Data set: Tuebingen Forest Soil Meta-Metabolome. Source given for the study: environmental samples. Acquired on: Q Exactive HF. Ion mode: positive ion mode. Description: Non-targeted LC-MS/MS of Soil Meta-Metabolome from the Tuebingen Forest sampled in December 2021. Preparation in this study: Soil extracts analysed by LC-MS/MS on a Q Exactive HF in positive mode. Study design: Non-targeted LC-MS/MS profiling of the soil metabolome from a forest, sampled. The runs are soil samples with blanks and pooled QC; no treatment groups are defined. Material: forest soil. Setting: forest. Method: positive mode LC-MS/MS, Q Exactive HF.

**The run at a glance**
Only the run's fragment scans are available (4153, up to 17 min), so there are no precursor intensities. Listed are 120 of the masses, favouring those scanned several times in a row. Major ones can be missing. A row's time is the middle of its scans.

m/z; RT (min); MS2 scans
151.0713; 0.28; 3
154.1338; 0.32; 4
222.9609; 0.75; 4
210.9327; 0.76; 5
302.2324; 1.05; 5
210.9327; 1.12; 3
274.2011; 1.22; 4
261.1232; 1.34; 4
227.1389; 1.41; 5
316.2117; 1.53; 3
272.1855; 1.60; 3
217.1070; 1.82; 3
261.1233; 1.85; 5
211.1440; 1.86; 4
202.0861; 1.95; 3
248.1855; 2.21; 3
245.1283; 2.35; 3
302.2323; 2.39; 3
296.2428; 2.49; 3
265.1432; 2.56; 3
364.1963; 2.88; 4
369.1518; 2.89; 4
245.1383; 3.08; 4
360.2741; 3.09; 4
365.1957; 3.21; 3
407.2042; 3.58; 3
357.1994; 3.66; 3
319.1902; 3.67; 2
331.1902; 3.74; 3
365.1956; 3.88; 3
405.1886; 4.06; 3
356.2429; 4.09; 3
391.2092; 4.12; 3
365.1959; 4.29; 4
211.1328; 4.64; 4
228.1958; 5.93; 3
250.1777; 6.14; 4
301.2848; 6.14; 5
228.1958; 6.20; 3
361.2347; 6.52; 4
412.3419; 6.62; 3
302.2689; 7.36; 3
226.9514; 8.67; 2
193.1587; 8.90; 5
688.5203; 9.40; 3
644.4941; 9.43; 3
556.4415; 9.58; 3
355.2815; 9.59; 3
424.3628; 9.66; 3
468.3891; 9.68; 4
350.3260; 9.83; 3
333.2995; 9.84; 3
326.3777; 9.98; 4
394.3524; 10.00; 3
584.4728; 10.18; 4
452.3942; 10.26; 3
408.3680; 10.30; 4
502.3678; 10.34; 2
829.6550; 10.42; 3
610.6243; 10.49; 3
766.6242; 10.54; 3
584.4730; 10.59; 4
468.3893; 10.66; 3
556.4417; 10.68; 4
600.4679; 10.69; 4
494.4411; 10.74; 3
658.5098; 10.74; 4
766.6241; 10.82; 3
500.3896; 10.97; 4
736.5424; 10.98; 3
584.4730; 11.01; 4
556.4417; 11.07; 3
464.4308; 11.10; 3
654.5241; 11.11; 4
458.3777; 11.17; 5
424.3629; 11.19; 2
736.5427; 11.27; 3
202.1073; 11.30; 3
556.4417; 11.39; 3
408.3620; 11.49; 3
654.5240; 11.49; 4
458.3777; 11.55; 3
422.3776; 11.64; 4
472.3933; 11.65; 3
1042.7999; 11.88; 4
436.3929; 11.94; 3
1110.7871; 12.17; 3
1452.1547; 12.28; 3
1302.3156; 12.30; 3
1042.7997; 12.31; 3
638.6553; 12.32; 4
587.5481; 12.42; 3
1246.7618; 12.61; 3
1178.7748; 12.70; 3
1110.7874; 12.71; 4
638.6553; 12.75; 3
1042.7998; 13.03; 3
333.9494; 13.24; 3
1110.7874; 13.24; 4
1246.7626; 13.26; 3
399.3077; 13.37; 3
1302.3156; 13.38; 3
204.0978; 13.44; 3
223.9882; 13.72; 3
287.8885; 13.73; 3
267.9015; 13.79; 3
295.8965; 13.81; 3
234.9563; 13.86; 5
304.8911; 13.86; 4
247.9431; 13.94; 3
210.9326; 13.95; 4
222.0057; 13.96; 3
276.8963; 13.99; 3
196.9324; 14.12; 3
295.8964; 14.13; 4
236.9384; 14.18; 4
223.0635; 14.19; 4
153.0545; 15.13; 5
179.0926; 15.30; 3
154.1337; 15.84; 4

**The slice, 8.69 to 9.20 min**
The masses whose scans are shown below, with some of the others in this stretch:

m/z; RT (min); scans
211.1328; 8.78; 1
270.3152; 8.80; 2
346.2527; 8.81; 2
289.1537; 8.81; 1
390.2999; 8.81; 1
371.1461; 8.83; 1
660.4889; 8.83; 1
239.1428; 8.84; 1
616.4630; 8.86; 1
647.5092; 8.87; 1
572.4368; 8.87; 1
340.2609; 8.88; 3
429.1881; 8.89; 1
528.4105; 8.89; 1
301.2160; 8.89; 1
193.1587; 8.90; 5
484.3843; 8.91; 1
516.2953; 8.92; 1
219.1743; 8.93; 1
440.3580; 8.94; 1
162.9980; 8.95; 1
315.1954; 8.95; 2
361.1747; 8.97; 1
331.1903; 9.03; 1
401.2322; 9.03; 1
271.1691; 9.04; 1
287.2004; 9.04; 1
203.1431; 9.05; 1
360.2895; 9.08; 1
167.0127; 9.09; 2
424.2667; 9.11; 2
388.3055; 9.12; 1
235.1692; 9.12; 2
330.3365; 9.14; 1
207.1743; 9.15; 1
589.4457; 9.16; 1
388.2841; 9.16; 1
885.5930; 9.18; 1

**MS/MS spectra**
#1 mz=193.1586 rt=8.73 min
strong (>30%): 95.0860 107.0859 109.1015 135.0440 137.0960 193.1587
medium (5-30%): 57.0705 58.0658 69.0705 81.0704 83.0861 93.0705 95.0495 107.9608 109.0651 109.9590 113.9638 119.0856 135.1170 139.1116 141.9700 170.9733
Likely formula C13H20O ([M+H]+, ion C13H21O+). Confidence 0.80.
Peak formulas, by exact mass:
57.0705: C4H9+
69.0705: C5H9+
81.0704: C6H9+
83.0861: C6H11+
93.0705: C7H9+
95.0495: C6H7O+
95.0860: C7H11+
107.0859: C8H11+
109.0651: C7H9O+
109.1015: C8H13+
119.0856: C9H11+
135.1170: C10H15+
137.0960: C9H13O+
139.1116: C9H15O+
193.1587: C13H21O+ precursor

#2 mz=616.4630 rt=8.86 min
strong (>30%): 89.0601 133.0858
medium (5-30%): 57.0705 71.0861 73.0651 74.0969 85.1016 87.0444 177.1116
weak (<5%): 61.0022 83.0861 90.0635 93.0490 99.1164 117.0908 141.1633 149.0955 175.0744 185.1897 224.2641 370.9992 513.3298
Composition C30H66NO11+; not identified further. Confidence 0.99.
Peak formulas, by exact mass:
57.0705: C4H9+
71.0861: C5H11+
73.0651: C4H9O+
83.0861: C6H11+
85.1016: C6H13+
87.0444: C4H7O2+
89.0601: C4H9O2+
133.0858: C6H13O3+
177.1116: C8H17O4+

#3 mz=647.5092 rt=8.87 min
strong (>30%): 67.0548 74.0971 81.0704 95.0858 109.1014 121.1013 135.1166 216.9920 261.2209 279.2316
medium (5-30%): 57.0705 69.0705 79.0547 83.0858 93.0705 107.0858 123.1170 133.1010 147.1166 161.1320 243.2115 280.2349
By mass alone: 133.1010 C10H13+, 123.1170 C9H15+, 121.1013 C9H13+, 109.1014 C8H13+, 107.0858 C8H11+, 95.0858 C7H11+, 93.0705 C7H9+, 83.0858 C6H11+, 81.0704 C6H9+, 79.0547 C6H7+, 74.0971 C4H12N+, 69.0705 C5H9+, 67.0548 C5H7+, 57.0705 C4H9+.

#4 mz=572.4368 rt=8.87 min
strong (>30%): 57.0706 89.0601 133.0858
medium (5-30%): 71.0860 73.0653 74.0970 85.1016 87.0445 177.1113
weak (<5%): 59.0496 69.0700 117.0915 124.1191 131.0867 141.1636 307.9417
Composition C28H62NO10+; not identified further. Confidence 1.00.
Peak formulas, by exact mass:
57.0706: C4H9+
71.0860: C5H11+
73.0653: C4H9O+
85.1016: C6H13+
87.0445: C4H7O2+
89.0601: C4H9O2+
117.0915: C6H13O2+
133.0858: C6H13O3+

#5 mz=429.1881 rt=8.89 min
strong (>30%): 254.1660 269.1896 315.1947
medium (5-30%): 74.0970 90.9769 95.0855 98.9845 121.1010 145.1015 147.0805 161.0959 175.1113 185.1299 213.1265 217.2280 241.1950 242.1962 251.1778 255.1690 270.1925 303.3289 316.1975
Ion formula probably C22H30NaO7+. This ion alone may not settle the call.

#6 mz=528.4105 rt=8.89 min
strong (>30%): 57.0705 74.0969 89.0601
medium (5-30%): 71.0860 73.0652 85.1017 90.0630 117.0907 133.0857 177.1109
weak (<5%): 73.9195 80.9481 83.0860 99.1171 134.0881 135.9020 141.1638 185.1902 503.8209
Composition C26H58NO9+; not identified further. Confidence 0.96.
Peak formulas, by exact mass:
57.0705: C4H9+
71.0860: C5H11+
73.0652: C4H9O+
85.1017: C6H13+
89.0601: C4H9O2+
117.0907: C6H13O2+
133.0857: C6H13O3+

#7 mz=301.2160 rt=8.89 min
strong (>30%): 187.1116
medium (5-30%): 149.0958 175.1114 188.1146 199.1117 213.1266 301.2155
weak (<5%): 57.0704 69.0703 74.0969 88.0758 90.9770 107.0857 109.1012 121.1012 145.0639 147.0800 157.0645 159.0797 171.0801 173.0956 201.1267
Likely formula C20H28O2 ([M+H]+, ion C20H29O2+). Confidence 0.84.
Peak formulas, by exact mass:
109.1012: C8H13+
149.0958: C10H13O+
171.0801: C12H11O+
173.0956: C12H13O+
175.1114: C12H15O+
187.1116: C13H15O+
199.1117: C14H15O+
301.2155: C20H29O2+ precursor

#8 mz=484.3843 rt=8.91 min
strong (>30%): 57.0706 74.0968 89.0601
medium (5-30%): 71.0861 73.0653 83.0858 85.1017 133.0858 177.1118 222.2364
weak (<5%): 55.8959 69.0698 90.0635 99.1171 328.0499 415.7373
Composition C24H54NO8+; not identified further. Confidence 1.00.
Peak formulas, by exact mass:
57.0706: C4H9+
71.0861: C5H11+
73.0653: C4H9O+
83.0858: C6H11+
85.1017: C6H13+
89.0601: C4H9O2+
99.1171: C7H15+
133.0858: C6H13O3+
177.1118: C8H17O4+

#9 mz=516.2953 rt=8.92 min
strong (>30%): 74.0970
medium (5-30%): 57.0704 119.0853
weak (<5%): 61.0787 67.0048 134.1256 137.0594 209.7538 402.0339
By mass alone: 74.0970 C4H12N+, 57.0704 C4H9+.

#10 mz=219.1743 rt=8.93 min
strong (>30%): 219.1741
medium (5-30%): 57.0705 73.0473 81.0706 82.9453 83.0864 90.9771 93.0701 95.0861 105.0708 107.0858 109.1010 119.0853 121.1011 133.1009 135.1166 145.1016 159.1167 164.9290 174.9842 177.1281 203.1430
Composition C15H23O+; not identified further. Confidence 1.00.
Peak formulas, by exact mass:
57.0705: C4H9+
81.0706: C6H9+
83.0864: C6H11+
93.0701: C7H9+
95.0861: C7H11+
105.0708: C8H9+
107.0858: C8H11+
109.1010: C8H13+
119.0853: C9H11+
121.1011: C9H13+
133.1009: C10H13+
135.1166: C10H15+
145.1016: C11H13+
159.1167: C12H15+
177.1281: C12H17O+
203.1430: C14H19O+
219.1741: C15H23O+ precursor

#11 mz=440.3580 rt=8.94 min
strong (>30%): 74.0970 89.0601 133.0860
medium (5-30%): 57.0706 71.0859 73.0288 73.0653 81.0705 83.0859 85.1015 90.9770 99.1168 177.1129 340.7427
Composition C22H50NO7+; not identified further. Confidence 1.00.
Peak formulas, by exact mass:
57.0706: C4H9+
71.0859: C5H11+
73.0288: C3H5O2+
73.0653: C4H9O+
81.0705: C6H9+
83.0859: C6H11+
85.1015: C6H13+
89.0601: C4H9O2+
99.1168: C7H15+
133.0860: C6H13O3+
177.1129: C8H17O4+

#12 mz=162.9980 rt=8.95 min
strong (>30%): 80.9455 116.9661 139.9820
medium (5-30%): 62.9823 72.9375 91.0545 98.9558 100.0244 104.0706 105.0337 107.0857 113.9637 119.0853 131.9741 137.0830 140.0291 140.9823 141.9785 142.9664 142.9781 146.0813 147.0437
Likely inorganic or metal-containing ion. Confidence 0.80.

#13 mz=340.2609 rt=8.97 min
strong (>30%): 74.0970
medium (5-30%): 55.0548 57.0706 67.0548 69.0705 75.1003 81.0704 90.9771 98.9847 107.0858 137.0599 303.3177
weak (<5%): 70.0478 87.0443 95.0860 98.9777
By mass alone: 107.0858 C8H11+, 81.0704 C6H9+, 74.0970 C4H12N+, 69.0705 C5H9+, 67.0548 C5H7+, 55.0548 C4H7+.

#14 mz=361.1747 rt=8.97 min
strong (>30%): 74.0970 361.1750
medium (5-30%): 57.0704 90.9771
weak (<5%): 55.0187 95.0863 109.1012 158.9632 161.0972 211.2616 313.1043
By mass alone: 74.0970 C4H12N+, 57.0704 C4H9+.

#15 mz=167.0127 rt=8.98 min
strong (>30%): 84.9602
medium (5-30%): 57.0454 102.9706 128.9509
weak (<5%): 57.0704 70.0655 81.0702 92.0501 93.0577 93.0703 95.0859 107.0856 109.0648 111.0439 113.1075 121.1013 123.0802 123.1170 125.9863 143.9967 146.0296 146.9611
Likely calcium adduct ion: CaC5H7N2O2+. A better scan would help confirm this. Confidence 0.74.

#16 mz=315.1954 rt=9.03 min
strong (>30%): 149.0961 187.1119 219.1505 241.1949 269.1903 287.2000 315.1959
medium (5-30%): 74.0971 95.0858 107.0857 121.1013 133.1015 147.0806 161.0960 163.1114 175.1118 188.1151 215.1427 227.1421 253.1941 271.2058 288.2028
Composition C20H27O3+; not identified further. Confidence 1.00.
Peak formulas, by exact mass:
95.0858: C7H11+
107.0857: C8H11+
121.1013: C9H13+
133.1015: C10H13+
147.0806: C10H11O+
149.0961: C10H13O+
161.0960: C11H13O+
163.1114: C11H15O+
175.1118: C12H15O+
187.1119: C13H15O+
215.1427: C15H19O+
241.1949: C18H25+
269.1903: C19H25O+
271.2058: C19H27O+
315.1959: C20H27O3+ precursor
Ranked candidates for C20H26O3 [M+H]+:
CC(C)c1ccc2c(c1)C(=O)CC1C(C)(C(=O)O)CCCC21C: 0.07
12-Oxograndiflorenic acid, C=C1CC23CCC4C(C)(C(=O)O)CCCC4(C)C2=CC(=O)C1C3: 0.06
CC(C)c1ccc2c(c1)C(=O)CC1C(C)(OC=O)CCCC21C: 0.04
other: 0.83

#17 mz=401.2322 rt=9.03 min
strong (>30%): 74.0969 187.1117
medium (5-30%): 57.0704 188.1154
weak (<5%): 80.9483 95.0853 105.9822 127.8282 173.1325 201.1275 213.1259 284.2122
Composition C24H33O5+; not identified further. A better scan would help confirm this. Confidence 0.98.
Peak formulas, by exact mass:
57.0704: C4H9+
187.1117: C13H15O+
201.1275: C14H17O+

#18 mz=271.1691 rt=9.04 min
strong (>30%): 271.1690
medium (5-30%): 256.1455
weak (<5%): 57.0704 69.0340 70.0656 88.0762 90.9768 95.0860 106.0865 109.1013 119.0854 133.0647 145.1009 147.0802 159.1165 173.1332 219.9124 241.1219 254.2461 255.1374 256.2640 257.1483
By mass alone: 173.1332 C13H17+, 133.0647 C9H9O+, 119.0854 C9H11+, 109.1013 C8H13+, 106.0865 C4H12NO2+, 95.0860 C7H11+, 70.0656 C4H8N+, 69.0340 C4H5O+, 57.0704 C4H9+. Commonly read as 70.0656 (proline immonium), though other structures fit.

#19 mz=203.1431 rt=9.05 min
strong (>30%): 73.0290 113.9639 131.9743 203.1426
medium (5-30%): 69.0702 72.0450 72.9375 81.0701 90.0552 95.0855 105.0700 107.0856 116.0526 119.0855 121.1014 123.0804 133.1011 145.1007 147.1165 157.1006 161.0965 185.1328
Composition C14H19O+; not identified further. Confidence 0.94.
Peak formulas, by exact mass:
69.0702: C5H9+
81.0701: C6H9+
95.0855: C7H11+
105.0700: C8H9+
107.0856: C8H11+
119.0855: C9H11+
121.1014: C9H13+
123.0804: C8H11O+
133.1011: C10H13+
145.1007: C11H13+
147.1165: C11H15+
157.1006: C12H13+
161.0965: C11H13O+
185.1328: C14H17+
203.1426: C14H19O+ precursor

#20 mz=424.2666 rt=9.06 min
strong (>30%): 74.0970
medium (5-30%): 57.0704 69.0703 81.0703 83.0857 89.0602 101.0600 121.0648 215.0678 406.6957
By mass alone: 121.0648 C8H9O+, 101.0600 C5H9O2+, 89.0602 C4H9O2+, 83.0857 C6H11+, 81.0703 C6H9+, 74.0970 C4H12N+, 69.0703 C5H9+, 57.0704 C4H9+. Candidate ion formulas, none certain: C21H39NNaO6+ 0.23.

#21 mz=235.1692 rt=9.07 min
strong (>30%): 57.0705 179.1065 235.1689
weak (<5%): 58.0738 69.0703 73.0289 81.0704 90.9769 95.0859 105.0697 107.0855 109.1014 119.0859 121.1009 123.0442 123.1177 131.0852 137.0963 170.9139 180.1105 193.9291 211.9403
Likely 3,5-Ditert-butyl-4-hydroxybenzaldehyde, CC(C)(C)c1cc(C=O)cc(C(C)(C)C)c1O (C15H22O2, [M+H]+). Confidence 0.84.
Peak formulas, by exact mass:
57.0705: C4H9+
81.0704: C6H9+
95.0859: C7H11+
107.0855: C8H11+
121.1009: C9H13+
123.0442: C7H7O2+
131.0852: C10H11+
179.1065: C11H15O2+
235.1689: C15H23O2+ precursor
Ranked candidates for C15H22O2 [M+H]+:
3,5-Ditert-butyl-4-hydroxybenzaldehyde, CC(C)(C)c1cc(C=O)cc(C(C)(C)C)c1O: 0.84
3,5-Di-tert-butylsalicylaldehyde, CC(C)(C)c1cc(C=O)c(O)c(C(C)(C)C)c1: 0.06
other: 0.10

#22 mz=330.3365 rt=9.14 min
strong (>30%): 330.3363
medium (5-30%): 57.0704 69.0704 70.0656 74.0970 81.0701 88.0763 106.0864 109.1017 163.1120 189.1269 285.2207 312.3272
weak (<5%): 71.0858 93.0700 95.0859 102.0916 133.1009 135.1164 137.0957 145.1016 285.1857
Composition C20H44NO2+; not identified further. Confidence 1.00.
Peak formulas, by exact mass:
57.0704: C4H9+
69.0704: C5H9+
71.0858: C5H11+
81.0701: C6H9+
93.0700: C7H9+
95.0859: C7H11+
109.1017: C8H13+
135.1164: C10H15+
312.3272: C20H42NO+
330.3363: C20H44NO2+ precursor

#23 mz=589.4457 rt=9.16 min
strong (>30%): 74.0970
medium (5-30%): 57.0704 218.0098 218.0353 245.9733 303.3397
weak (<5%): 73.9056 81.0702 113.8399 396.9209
By mass alone: 74.0970 C4H12N+, 57.0704 C4H9+.

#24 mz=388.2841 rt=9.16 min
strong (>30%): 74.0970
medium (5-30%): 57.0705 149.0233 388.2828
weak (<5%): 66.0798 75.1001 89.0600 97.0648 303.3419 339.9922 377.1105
Ion formula probably C24H38NO3+. Confidence 0.62.
Peak formulas, by exact mass:
57.0705: C4H9+
74.0970: C4H12N+
149.0233: C8H5O3+
388.2828: C24H38NO3+ precursor
Ranked candidates for C24H37NO3 [M+H]+:
CC(C)(C)NC(=O)C1CCC2C3CCC45OC4C(=O)CCC5(C)C3CCC12C: 0.10
CC(C)(C)NC(=O)C1CCC2C3CCC4=C(O)C(=O)CCC4(C)C3CCC12C: 0.08
other: 0.82

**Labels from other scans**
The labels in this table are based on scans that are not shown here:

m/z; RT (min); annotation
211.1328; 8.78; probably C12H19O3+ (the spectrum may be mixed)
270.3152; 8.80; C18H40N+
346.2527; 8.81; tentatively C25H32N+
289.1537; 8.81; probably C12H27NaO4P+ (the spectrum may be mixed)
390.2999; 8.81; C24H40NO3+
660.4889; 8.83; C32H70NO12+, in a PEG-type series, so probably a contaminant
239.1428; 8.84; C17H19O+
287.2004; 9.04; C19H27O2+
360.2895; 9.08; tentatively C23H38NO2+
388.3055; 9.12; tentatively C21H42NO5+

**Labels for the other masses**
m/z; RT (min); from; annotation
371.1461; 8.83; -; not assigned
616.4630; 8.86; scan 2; C30H66NO11+, in a PEG-type series, so probably a contaminant
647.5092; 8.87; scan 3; not assigned
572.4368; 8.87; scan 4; C28H62NO10+, in a PEG-type series, so probably a contaminant
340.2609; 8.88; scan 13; not assigned
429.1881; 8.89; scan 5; tentatively C22H30NaO7+
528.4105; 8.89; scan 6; C26H58NO9+, in a PEG-type series, so probably a contaminant
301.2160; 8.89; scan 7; probably C20H28O2 [M+H]+
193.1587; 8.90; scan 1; probably C13H20O [M+H]+
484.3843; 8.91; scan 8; C24H54NO8+, in a PEG-type series, so probably a contaminant
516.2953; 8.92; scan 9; not assigned
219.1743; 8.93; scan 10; C15H23O+
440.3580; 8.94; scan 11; C22H50NO7+, in a PEG-type series, so probably a contaminant
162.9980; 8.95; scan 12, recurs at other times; probably an inorganic or metal-containing ion (perhaps background, or a peak's tail)
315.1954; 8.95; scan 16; C20H27O3+
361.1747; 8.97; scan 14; not assigned
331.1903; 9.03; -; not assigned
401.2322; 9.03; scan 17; probably C24H33O5+
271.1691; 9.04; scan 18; not assigned
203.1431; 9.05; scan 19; C14H19O+
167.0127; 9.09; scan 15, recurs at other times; probably a calcium adduct ion (perhaps background, or a peak's tail)
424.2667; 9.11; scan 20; not assigned
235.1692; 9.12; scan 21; likely 3,5-Ditert-butyl-4-hydroxybenzaldehyde, C15H22O2 [M+H]+, usually a lab contaminant
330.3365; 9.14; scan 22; C20H44NO2+
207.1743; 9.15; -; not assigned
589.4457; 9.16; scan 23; not assigned
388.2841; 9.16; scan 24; tentatively C24H38NO3+
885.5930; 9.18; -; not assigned